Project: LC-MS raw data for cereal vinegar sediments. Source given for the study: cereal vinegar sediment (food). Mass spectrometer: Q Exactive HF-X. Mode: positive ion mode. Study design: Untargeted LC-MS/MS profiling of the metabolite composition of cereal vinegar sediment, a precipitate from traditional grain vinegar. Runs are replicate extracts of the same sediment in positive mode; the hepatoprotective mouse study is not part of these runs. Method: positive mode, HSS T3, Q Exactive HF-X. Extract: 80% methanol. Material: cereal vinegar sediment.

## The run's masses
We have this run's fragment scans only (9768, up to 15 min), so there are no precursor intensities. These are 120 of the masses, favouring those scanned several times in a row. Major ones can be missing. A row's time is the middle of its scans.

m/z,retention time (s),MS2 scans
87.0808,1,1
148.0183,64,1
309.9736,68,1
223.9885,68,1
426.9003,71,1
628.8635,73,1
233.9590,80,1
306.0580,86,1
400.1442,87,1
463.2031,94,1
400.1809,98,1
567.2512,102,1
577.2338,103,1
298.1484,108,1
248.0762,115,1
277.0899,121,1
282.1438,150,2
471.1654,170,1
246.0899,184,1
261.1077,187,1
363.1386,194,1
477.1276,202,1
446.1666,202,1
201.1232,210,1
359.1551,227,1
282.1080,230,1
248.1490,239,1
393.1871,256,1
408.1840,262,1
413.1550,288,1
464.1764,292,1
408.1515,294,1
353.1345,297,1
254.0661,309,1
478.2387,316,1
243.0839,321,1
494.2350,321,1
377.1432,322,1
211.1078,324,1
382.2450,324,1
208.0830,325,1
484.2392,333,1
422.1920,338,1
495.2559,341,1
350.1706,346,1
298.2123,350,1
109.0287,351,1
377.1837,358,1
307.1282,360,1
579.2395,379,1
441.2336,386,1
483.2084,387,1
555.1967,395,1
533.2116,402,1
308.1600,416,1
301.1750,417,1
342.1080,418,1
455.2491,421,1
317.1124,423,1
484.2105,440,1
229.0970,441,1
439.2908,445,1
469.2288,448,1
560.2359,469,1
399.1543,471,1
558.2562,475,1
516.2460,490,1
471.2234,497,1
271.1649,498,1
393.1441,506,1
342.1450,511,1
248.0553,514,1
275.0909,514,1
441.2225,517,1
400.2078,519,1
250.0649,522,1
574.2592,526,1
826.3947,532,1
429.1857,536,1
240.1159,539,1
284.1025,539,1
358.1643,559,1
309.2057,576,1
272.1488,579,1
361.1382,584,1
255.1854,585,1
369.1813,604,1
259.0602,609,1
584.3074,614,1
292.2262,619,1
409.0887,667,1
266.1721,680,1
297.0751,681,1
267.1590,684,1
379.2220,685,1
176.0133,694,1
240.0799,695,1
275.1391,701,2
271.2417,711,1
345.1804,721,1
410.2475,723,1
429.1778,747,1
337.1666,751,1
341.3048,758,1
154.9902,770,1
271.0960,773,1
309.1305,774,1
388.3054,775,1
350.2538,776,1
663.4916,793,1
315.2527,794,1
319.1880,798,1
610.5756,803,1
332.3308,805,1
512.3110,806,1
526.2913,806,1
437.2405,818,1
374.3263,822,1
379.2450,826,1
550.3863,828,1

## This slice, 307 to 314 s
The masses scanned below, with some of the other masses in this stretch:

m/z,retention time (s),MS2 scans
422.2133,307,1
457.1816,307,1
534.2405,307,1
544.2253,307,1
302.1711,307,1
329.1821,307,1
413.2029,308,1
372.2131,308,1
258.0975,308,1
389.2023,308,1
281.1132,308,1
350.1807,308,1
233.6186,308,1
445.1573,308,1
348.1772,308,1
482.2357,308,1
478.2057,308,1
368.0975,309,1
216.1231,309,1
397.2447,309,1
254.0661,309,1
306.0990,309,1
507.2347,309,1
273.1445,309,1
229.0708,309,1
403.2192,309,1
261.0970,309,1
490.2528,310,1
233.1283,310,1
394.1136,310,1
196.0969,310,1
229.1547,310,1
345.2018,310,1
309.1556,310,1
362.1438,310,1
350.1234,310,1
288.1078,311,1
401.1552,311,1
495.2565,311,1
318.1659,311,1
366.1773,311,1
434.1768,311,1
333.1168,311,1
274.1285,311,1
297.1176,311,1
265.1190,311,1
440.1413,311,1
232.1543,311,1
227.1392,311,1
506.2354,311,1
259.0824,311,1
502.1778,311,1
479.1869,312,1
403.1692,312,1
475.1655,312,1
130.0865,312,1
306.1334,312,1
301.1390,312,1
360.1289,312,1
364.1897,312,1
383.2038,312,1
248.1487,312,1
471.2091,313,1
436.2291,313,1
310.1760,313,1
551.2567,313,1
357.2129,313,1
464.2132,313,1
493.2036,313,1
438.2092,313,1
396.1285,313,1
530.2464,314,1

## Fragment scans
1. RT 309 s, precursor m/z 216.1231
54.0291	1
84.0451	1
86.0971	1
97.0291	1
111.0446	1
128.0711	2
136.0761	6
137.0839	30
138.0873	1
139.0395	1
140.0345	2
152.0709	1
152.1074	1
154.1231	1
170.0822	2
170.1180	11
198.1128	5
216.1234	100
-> Ion formula C10H18NO4+; adduct and structure open. (p = 0.99).
Fragment ions:
  128.0711 C6H10NO2+ (C4H8O2 lost)
  136.0761 C8H10NO+
  137.0839 C8H11NO+•
  139.0395 C7H7O3+
  170.0822 C8H12NO3+ (C2H6O lost)
  170.1180 C9H16NO2+ (CH2O2 lost)
  198.1128 C10H16NO3+ (H2O lost)
  216.1234 C10H18NO4+ precursor

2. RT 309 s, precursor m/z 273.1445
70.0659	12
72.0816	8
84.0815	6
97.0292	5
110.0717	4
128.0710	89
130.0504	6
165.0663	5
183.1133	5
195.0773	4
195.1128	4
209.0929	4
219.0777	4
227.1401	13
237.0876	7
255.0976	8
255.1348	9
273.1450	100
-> C12H21N2O5+; most likely C12H20N2O5 as [M+H]+. No structure assigned. (p = 0.84). Likely class: Carboxylic acids and derivatives.
Fragment ions:
  70.0659 C4H8N+
  72.0816 C4H10N+
  84.0815 C5H10N+ (C7H11NO5 lost)
  97.0292 C5H5O2+ (C7H16N2O3 lost)
  128.0710 C6H10NO2+ (C6H11NO3 lost)
  130.0504 C5H8NO3+ (C7H13NO2 lost)
  183.1133 C9H15N2O2+ (C3H6O3 lost)
  195.0773 C9H11N2O3+
  195.1128 C10H15N2O2+ (C2H6O3 lost)
  209.0929 C10H13N2O3+
  227.1401 C11H19N2O3+ (CH2O2 lost)
  255.1348 C12H19N2O4+ (H2O lost)
  273.1450 C12H21N2O5+ precursor

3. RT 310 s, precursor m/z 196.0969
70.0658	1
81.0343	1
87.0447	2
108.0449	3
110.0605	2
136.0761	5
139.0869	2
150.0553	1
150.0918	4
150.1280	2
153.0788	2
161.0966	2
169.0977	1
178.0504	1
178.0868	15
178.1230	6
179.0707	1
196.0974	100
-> Ion formula C10H14NO3+; adduct and structure open. (p = 0.99).
Fragment ions:
  70.0658 C4H8N+ (C6H6O3 lost)
  81.0343 C5H5O+ (C5H9NO2 lost)
  87.0447 C4H7O2+ (C6H7NO lost)
  108.0449 C6H6NO+ (C4H8O2 lost)
  110.0605 C6H8NO+ (C4H6O2 lost)
  136.0761 C8H10NO+ (C2H4O2 lost)
  150.0553 C8H8NO2+ (C2H6O lost)
  150.0918 C9H12NO+ (CH2O2 lost)
  153.0788 C8H11NO2+•
  178.0868 C10H12NO2+ (H2O lost)
  179.0707 C10H11O3+ (NH3 lost)
  196.0974 C10H14NO3+ precursor

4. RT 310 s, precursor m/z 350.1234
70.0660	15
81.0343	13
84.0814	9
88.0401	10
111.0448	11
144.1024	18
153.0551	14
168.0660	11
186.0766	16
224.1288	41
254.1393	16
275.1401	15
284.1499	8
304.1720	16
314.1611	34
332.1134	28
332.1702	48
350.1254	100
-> Precursor loses H2O to 332.1134. Low-mass fragments fit 168.0660 C8H10NO3+, 153.0551 C8H9O3+, 144.1024 C7H14NO2+, 111.0448 C6H7O2+, 88.0401 C3H6NO2+, 84.0814 C5H10N+, 81.0343 C5H5O+. Possible markers: 84.0814 (lysine or pipecolate immonium). No formula scored well. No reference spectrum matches.

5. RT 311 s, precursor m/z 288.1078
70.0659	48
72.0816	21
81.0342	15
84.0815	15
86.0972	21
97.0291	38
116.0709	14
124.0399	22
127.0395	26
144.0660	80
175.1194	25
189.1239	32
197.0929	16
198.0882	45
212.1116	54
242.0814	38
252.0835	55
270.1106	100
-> Low-mass fragments fit 144.0660 C6H10NO3+, 127.0395 C6H7O3+, 124.0399 C6H6NO2+, 116.0709 C5H10NO2+, 97.0291 C5H5O2+, 86.0972 C5H12N+, 84.0815 C5H10N+, 81.0342 C5H5O+, 72.0816 C4H10N+, 70.0659 C4H8N+. Possible markers: 86.0972 (leucine or isoleucine immonium), 84.0815 (lysine or pipecolate immonium), 70.0659 (proline immonium). No formula scored well. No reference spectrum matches.

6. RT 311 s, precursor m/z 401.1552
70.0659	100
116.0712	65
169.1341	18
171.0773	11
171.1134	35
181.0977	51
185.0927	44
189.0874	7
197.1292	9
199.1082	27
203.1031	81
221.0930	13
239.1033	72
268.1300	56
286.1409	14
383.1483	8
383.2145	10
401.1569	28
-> Ion formula C17H25N2O9+; adduct and structure open. Another ion of the same compound would help confirm this. (p = 0.91).
Fragment ions:
  70.0659 C4H8N+
  116.0712 C5H10NO2+
  169.1341 C9H17N2O+
  171.0773 C7H11N2O3+
  171.1134 C8H15N2O2+
  181.0977 C9H13N2O2+
  185.0927 C8H13N2O3+
  189.0874 C7H13N2O4+
  197.1292 C10H17N2O2+
  199.1082 C9H15N2O3+
  203.1031 C8H15N2O4+ (C9H10O5 lost)
  221.0930 C11H13N2O3+ (C6H12O6 lost)
  239.1033 C11H15N2O4+ (C6H10O5 lost)
  401.1569 C17H25N2O9+ precursor

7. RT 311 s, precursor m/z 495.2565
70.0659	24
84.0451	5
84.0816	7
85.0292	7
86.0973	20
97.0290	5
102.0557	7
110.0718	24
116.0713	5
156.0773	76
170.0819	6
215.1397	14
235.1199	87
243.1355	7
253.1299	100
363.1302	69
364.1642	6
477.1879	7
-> Low-mass fragments fit 170.0819 C8H12NO3+, 156.0773 C6H10N3O2+, 116.0713 C5H10NO2+, 110.0718 C5H8N3+, 102.0557 C4H8NO2+, 97.0290 C5H5O2+, 86.0973 C5H12N+, 85.0292 C4H5O2+, 84.0816 C5H10N+, 84.0451 C4H6NO+, 70.0659 C4H8N+. Possible markers: 110.0718 (histidine immonium), 86.0973 (leucine or isoleucine immonium), 70.0659 (proline immonium). No formula scored well. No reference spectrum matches.

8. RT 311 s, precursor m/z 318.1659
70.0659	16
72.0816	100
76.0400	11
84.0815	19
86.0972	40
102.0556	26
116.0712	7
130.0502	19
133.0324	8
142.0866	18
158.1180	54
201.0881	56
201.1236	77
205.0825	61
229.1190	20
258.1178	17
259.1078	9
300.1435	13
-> [M+H]+ of C13H23N3O6; a weak lead is Val-Glu-Ala, CC(NC(=O)C(CCC(=O)O)NC(=O)C(N)C(C)C)C(=O)O or something close to it. (p = 0.51). Likely class: Polypeptides.
Ranked candidates for C13H23N3O6 [M+H]+:
  Val-Glu-Ala, CC(NC(=O)C(CCC(=O)O)NC(=O)C(N)C(C)C)C(=O)O (45%)
  Val-Ala-Glu, CC(NC(=O)C(N)C(C)C)C(=O)NC(CCC(=O)O)C(=O)O (7%)
  other (48%)
Fragment ions:
  70.0659 C4H8N+
  72.0816 C4H10N+
  76.0400 C2H6NO2+
  84.0815 C5H10N+
  86.0972 C5H12N+
  102.0556 C4H8NO2+
  116.0712 C5H10NO2+
  130.0502 C5H8NO3+ (C8H16N2O3 lost)
  142.0866 C7H12NO2+ (C6H12N2O4 lost)
  158.1180 C8H16NO2+ (C5H8N2O4 lost)
  201.0881 C8H13N2O4+ (C5H11NO2 lost)
  201.1236 C9H17N2O3+ (C4H7NO3 lost)
  205.0825 C7H13N2O5+ (C6H11NO lost)
  229.1190 C10H17N2O4+ (C3H7NO2 lost)

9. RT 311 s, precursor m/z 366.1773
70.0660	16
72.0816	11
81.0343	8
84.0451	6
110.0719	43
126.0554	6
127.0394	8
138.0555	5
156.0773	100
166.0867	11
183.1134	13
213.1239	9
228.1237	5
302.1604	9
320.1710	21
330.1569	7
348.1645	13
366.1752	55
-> Tentative formulas, best first: C16H24N5O5+, score 0.75. The first would be C16H23N5O5 as [M+H]+. Under C16H24N5O5+: peaks explained: 330.1569 C16H20N5O3+, 228.1237 C11H18NO4+, 213.1239 C10H17N2O3+, 183.1134 C9H15N2O2+, 166.0867 C9H12NO2+, 156.0773 C6H10N3O2+, 138.0555 C7H8NO2+, 127.0394 C6H7O3+, 126.0554 C6H8NO2+, 110.0719 C5H8N3+, 84.0451 C4H6NO+, 81.0343 C5H5O+, 72.0816 C4H10N+, 70.0660 C4H8N+. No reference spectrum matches.

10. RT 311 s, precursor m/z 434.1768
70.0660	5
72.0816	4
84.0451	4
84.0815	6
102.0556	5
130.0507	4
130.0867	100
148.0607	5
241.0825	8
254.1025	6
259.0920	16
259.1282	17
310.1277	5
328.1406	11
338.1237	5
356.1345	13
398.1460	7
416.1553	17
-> Low-mass fragments fit 130.0867 C6H12NO2+, 102.0556 C4H8NO2+, 84.0815 C5H10N+. No formula scored well. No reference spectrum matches.

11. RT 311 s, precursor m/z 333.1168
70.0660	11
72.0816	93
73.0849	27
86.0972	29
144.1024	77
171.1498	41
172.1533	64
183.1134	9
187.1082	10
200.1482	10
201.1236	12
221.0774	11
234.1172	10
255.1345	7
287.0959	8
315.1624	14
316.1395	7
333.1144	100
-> Low-mass fragments fit 144.1024 C7H14NO2+, 86.0972 C5H12N+, 72.0816 C4H10N+. Possible markers: 86.0972 (leucine or isoleucine immonium). No formula scored well. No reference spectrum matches.

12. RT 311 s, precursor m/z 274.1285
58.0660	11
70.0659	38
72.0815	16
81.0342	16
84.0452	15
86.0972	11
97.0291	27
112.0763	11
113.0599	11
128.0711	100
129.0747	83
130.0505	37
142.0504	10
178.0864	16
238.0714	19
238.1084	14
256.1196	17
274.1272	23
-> Tentative composition C12H20NO6+. (p = 0.82).
Fragment ions:
  58.0660 C3H8N+
  70.0659 C4H8N+
  72.0815 C4H10N+
  81.0342 C5H5O+ (C7H15NO5 lost)
  84.0452 C4H6NO+ (C8H14O5 lost)
  86.0972 C5H12N+ (C7H8O6 lost)
  97.0291 C5H5O2+ (C7H15NO4 lost)
  112.0763 C6H10NO+ (C6H10O5 lost)
  113.0599 C6H9O2+ (C6H11NO4 lost)
  128.0711 C6H10NO2+ (C6H10O4 lost)
  130.0505 C5H8NO3+ (C7H12O3 lost)
  142.0504 C6H8NO3+ (C6H12O3 lost)
  178.0864 C10H12NO2+
  238.1084 C12H16NO4+ (2 H2O lost)
  256.1196 C12H18NO5+ (H2O lost)
  274.1272 C12H20NO6+ precursor

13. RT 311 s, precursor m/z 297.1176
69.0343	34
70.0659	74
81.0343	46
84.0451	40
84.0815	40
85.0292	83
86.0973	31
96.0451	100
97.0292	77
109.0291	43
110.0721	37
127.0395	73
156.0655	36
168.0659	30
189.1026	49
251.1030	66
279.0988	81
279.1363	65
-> Low-mass fragments fit 168.0659 C8H10NO3+, 127.0395 C6H7O3+, 110.0721 C5H8N3+, 109.0291 C6H5O2+, 97.0292 C5H5O2+, 96.0451 C5H6NO+, 86.0973 C5H12N+, 85.0292 C4H5O2+, 84.0815 C5H10N+, 84.0451 C4H6NO+, 81.0343 C5H5O+, 70.0659 C4H8N+. Possible markers: 110.0721 (histidine immonium), 86.0973 (leucine or isoleucine immonium), 84.0815 (lysine or pipecolate immonium). No formula scored well. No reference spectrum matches.

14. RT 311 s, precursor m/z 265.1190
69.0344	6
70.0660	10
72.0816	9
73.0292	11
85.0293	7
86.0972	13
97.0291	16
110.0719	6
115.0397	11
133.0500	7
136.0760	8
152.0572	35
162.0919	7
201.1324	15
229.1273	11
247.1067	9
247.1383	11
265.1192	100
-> Ion formula C13H17N2O4+; adduct and structure open. (p = 0.97).
Fragment ions:
  69.0344 C4H5O+ (C9H12N2O3 lost)
  70.0660 C4H8N+ (C9H9NO4 lost)
  72.0816 C4H10N+ (C9H7NO4 lost)
  73.0292 C3H5O2+ (C10H12N2O2 lost)
  85.0293 C4H5O2+ (C9H12N2O2 lost)
  86.0972 C5H12N+ (C8H5NO4 lost)
  97.0291 C5H5O2+ (C8H12N2O2 lost)
  115.0397 C5H7O3+ (C8H10N2O lost)
  133.0500 C5H9O4+ (C8H8N2 lost)
  136.0760 C8H10NO+ (C5H7NO3 lost)
  162.0919 C10H12NO+ (C3H5NO3 lost)
  265.1192 C13H17N2O4+ precursor

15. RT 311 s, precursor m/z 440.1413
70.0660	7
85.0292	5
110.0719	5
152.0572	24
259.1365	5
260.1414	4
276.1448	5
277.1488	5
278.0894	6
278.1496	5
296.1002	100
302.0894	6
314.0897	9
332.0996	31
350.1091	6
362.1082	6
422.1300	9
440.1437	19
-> Tentative composition C17H22N5O9+. (p = 0.75).
Fragment ions:
  70.0660 C4H8N+
  85.0292 C4H5O2+
  110.0719 C5H8N3+
  152.0572 C5H6N5O+
  278.0894 C11H12N5O4+ (C6H10O5 lost)
  296.1002 C11H14N5O5+ (C6H8O4 lost)
  302.0894 C13H12N5O4+ (C4H10O5 lost)
  314.0897 C14H12N5O4+
  440.1437 C17H22N5O9+ precursor

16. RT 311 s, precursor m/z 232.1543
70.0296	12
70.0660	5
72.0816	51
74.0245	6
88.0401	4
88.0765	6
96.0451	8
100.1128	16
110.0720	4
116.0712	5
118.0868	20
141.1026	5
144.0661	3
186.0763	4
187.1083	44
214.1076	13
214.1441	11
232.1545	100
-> Ion formula C11H22NO4+; adduct and structure open. (p = 0.99). Likely class: Carboxylic acids and derivatives.
Fragment ions:
  70.0296 C3H4NO+ (C8H18O3 lost)
  70.0660 C4H8N+ (C7H14O4 lost)
  72.0816 C4H10N+ (C7H12O4 lost)
  74.0245 C2H4NO2+ (C9H18O2 lost)
  88.0401 C3H6NO2+ (C8H16O2 lost)
  88.0765 C4H10NO+ (C7H12O3 lost)
  96.0451 C5H6NO+
  100.1128 C6H14N+ (C5H8O4 lost)
  116.0712 C5H10NO2+ (C6H12O2 lost)
  118.0868 C5H12NO2+ (C6H10O2 lost)
  144.0661 C6H10NO3+ (C5H12O lost)
  214.1441 C11H20NO3+ (H2O lost)
  232.1545 C11H22NO4+ precursor

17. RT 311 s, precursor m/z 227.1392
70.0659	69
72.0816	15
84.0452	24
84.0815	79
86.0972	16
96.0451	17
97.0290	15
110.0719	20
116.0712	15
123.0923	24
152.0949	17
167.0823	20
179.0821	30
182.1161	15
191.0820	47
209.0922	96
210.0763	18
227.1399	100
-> C11H19N2O3+; most likely C11H18N2O3 as [M+H]+. No structure assigned. This scan alone may not settle the call. (p = 0.83).
Fragment ions:
  70.0659 C4H8N+ (C7H11NO3 lost)
  72.0816 C4H10N+ (C7H9NO3 lost)
  84.0452 C4H6NO+ (C7H13NO2 lost)
  84.0815 C5H10N+ (C6H9NO3 lost)
  86.0972 C5H12N+ (C6H7NO3 lost)
  96.0451 C5H6NO+ (C6H13NO2 lost)
  97.0290 C5H5O2+ (C6H14N2O lost)
  116.0712 C5H10NO2+ (C6H9NO lost)
  123.0923 C7H11N2+ (C4H8O3 lost)
  152.0949 C8H12N2O+•
  167.0823 C8H11N2O2+ (C3H8O lost)
  179.0821 C9H11N2O2+
  227.1399 C11H19N2O3+ precursor

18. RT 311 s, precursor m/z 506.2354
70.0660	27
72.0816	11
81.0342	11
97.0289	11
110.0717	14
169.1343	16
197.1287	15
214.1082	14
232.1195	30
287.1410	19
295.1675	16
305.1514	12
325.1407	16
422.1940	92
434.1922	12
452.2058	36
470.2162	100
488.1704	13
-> Precursor loses 2 H2O to 470.2162, 3 H2O to 452.2058. Low-mass fragments fit 169.1343 C9H17N2O+, 110.0717 C5H8N3+, 97.0289 C5H5O2+, 81.0342 C5H5O+, 72.0816 C4H10N+. No formula scored well. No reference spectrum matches.

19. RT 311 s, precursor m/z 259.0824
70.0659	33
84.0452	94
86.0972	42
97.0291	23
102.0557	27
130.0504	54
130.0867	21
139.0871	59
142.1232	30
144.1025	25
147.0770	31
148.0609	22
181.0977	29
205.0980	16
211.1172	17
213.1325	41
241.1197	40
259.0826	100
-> Tentative composition C12H11N4O3+. This spectrum alone may not be enough to confirm it.

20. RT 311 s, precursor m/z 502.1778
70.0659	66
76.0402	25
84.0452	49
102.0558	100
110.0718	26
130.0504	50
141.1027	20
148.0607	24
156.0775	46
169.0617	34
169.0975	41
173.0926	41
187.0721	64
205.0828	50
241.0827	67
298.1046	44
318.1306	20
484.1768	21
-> Low-mass fragments fit 173.0926 C7H13N2O3+, 169.0975 C8H13N2O2+, 169.0617 C7H9N2O3+, 156.0775 C6H10N3O2+, 141.1027 C7H13N2O+, 130.0504 C5H8NO3+, 110.0718 C5H8N3+, 102.0558 C4H8NO2+, 84.0452 C4H6NO+, 70.0659 C4H8N+. Possible markers: 110.0718 (histidine immonium), 84.0452 (glutamate or glutamine fragment), 70.0659 (proline immonium). Tentative formulas, best first: C19H28N5O11+, score 0.29. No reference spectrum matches.

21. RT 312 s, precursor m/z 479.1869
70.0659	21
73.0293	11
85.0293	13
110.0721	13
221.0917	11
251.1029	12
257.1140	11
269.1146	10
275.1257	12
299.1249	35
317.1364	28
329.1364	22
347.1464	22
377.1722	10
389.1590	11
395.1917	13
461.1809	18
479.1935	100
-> Precursor loses C5H8O4 to 347.1464, C6H10O5 to 317.1364, C6H12O6 to 299.1249. Low-mass fragments fit 110.0721 C5H8N3+, 70.0659 C4H8N+. Possible markers: 110.0721 (histidine immonium), 70.0659 (proline immonium). No formula scored well. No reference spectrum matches.

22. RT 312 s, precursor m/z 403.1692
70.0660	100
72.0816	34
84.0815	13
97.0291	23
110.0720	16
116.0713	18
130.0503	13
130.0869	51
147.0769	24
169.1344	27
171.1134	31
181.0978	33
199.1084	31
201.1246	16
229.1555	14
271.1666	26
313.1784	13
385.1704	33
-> Low-mass fragments fit 171.1134 C8H15N2O2+, 169.1344 C9H17N2O+, 147.0769 C5H11N2O3+, 130.0869 C6H12NO2+, 130.0503 C5H8NO3+, 116.0713 C5H10NO2+, 110.0720 C5H8N3+, 97.0291 C5H5O2+, 84.0815 C5H10N+. Possible markers: 110.0720 (histidine immonium). No formula scored well. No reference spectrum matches.

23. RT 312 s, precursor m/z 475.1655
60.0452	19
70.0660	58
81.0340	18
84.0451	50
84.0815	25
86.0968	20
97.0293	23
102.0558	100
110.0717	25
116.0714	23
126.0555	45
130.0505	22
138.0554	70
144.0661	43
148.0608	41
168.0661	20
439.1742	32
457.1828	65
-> Tentative composition C18H27N4O11+. (p = 0.56).
Fragment ions:
  60.0452 C2H6NO+
  70.0660 C4H8N+
  81.0340 C5H5O+
  84.0451 C4H6NO+
  84.0815 C5H10N+
  86.0968 C5H12N+
  97.0293 C5H5O2+
  102.0558 C4H8NO2+
  110.0717 C5H8N3+
  116.0714 C5H10NO2+
  126.0555 C6H8NO2+
  130.0505 C5H8NO3+
  138.0554 C7H8NO2+
  144.0661 C6H10NO3+
  148.0608 C5H10NO4+
  168.0661 C8H10NO3+

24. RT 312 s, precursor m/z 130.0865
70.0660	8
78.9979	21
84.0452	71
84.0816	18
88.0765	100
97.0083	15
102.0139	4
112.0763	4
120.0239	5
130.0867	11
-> C6H12NO2+; most likely C6H11NO2 as [M+H]+. No structure assigned. (p = 0.89).
Fragment ions:
  70.0660 C4H8N+ (C2H4O2 lost)
  84.0452 C4H6NO+ (C2H6O lost)
  84.0816 C5H10N+ (CH2O2 lost)
  88.0765 C4H10NO+ (C2H2O lost)
  130.0867 C6H12NO2+ precursor

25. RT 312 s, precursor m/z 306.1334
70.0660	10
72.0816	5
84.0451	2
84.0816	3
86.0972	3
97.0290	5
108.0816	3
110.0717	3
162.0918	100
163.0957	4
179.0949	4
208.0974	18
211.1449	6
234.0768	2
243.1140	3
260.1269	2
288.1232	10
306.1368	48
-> Ion formula C16H20NO5+; adduct and structure open. (p = 0.99).
Fragment ions:
  70.0660 C4H8N+
  72.0816 C4H10N+
  97.0290 C5H5O2+
  162.0918 C10H12NO+ (C6H8O4 lost)
  208.0974 C11H14NO3+ (C5H6O2 lost)
  306.1368 C16H20NO5+ precursor

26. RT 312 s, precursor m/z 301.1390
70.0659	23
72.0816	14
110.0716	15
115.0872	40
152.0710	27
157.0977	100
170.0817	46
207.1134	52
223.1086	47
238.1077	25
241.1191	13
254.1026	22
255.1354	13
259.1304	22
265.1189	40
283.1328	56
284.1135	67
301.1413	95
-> Ion formula C13H21N2O6+; adduct and structure open. (p = 0.97). Likely class: Carboxylic acids and derivatives. May be an in-source fragment.
Fragment ions:
  70.0659 C4H8N+
  72.0816 C4H10N+
  115.0872 C5H11N2O+ (C8H10O5 lost)
  152.0710 C8H10NO2+ (C5H11NO4 lost)
  157.0977 C7H13N2O2+ (C6H8O4 lost)
  170.0817 C8H12NO3+ (C5H9NO3 lost)
  207.1134 C11H15N2O2+ (C2H6O4 lost)
  223.1086 C11H15N2O3+ (C2H6O3 lost)
  238.1077 C12H16NO4+ (CH5NO2 lost)
  241.1191 C11H17N2O4+ (C2H4O2 lost)
  254.1026 C12H16NO5+ (CH5NO lost)
  255.1354 C12H19N2O4+ (CH2O2 lost)
  259.1304 C11H19N2O5+ (C2H2O lost)
  265.1189 C13H17N2O4+ (2 H2O lost)
  284.1135 C13H18NO6+ (NH3 lost)
  301.1413 C13H21N2O6+ precursor

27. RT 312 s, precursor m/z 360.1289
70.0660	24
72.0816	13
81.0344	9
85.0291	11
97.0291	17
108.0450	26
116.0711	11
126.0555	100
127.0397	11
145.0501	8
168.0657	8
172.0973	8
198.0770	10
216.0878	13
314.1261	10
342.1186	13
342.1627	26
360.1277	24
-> C15H22NO9+; most likely C15H21NO9 as [M+H]+. No structure assigned. (p = 0.87).
Fragment ions:
  70.0660 C4H8N+
  72.0816 C4H10N+
  81.0344 C5H5O+
  85.0291 C4H5O2+
  97.0291 C5H5O2+
  108.0450 C6H6NO+
  116.0711 C5H10NO2+
  126.0555 C6H8NO2+
  127.0397 C6H7O3+
  145.0501 C6H9O4+
  168.0657 C8H10NO3+ (C7H12O6 lost)
  172.0973 C8H14NO3+ (C7H8O6 lost)
  198.0770 C9H12NO4+ (C6H10O5 lost)
  216.0878 C9H14NO5+ (C6H8O4 lost)
  360.1277 C15H22NO9+ precursor

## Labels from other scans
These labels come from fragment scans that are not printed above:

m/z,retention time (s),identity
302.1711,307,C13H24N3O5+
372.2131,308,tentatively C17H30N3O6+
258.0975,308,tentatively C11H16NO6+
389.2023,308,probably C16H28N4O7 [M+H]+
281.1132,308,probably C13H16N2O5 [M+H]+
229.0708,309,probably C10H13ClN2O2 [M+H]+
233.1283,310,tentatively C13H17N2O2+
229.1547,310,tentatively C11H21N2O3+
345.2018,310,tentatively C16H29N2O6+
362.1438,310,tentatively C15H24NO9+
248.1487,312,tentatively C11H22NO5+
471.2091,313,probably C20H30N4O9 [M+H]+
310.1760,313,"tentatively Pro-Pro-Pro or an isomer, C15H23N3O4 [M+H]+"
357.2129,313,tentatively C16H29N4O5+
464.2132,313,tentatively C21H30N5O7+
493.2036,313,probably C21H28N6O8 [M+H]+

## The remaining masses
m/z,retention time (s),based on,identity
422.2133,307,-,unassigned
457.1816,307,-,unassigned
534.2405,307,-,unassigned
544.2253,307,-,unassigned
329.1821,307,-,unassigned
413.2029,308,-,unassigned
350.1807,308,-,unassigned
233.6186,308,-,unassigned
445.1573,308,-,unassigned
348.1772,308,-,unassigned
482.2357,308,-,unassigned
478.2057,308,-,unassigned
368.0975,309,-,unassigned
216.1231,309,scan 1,C10H18NO4+
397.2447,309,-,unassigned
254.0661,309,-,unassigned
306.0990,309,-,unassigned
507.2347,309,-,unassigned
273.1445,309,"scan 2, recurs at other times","probably C12H20N2O5 [M+H]+ (perhaps background, or a peak's tail)"
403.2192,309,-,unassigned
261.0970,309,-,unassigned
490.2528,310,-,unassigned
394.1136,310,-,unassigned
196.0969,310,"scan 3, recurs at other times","C10H14NO3+ (perhaps background, or a peak's tail)"
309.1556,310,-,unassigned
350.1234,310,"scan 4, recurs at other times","unassigned (perhaps background, or a peak's tail)"
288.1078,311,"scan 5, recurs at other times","unassigned (perhaps background, or a peak's tail)"
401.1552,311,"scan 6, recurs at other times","probably C17H25N2O9+ (perhaps background, or a peak's tail)"
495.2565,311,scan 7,unassigned
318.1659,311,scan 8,"tentatively Val-Glu-Ala or an isomer, C13H23N3O6 [M+H]+"
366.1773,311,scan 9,unassigned
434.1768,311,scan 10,unassigned
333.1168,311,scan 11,unassigned
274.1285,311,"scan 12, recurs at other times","tentatively C12H20NO6+ (perhaps background, or a peak's tail)"
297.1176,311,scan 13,unassigned
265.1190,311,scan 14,C13H17N2O4+
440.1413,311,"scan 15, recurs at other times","tentatively C17H22N5O9+ (perhaps background, or a peak's tail)"
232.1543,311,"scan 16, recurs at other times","C11H22NO4+ (perhaps background, or a peak's tail)"
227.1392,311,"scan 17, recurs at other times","probably C11H18N2O3 [M+H]+ (perhaps background, or a peak's tail)"
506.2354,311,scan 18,unassigned
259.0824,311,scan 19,tentatively C12H11N4O3+
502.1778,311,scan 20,unassigned
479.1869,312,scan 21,unassigned
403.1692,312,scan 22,unassigned
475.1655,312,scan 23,tentatively C18H27N4O11+
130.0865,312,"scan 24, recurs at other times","probably C6H11NO2 [M+H]+ (perhaps background, or a peak's tail)"
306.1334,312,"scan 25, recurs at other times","C16H20NO5+ (perhaps background, or a peak's tail)"
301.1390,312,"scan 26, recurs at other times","C13H21N2O6+ (perhaps background, or a peak's tail)"
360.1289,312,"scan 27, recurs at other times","probably C15H21NO9 [M+H]+ (perhaps background, or a peak's tail)"
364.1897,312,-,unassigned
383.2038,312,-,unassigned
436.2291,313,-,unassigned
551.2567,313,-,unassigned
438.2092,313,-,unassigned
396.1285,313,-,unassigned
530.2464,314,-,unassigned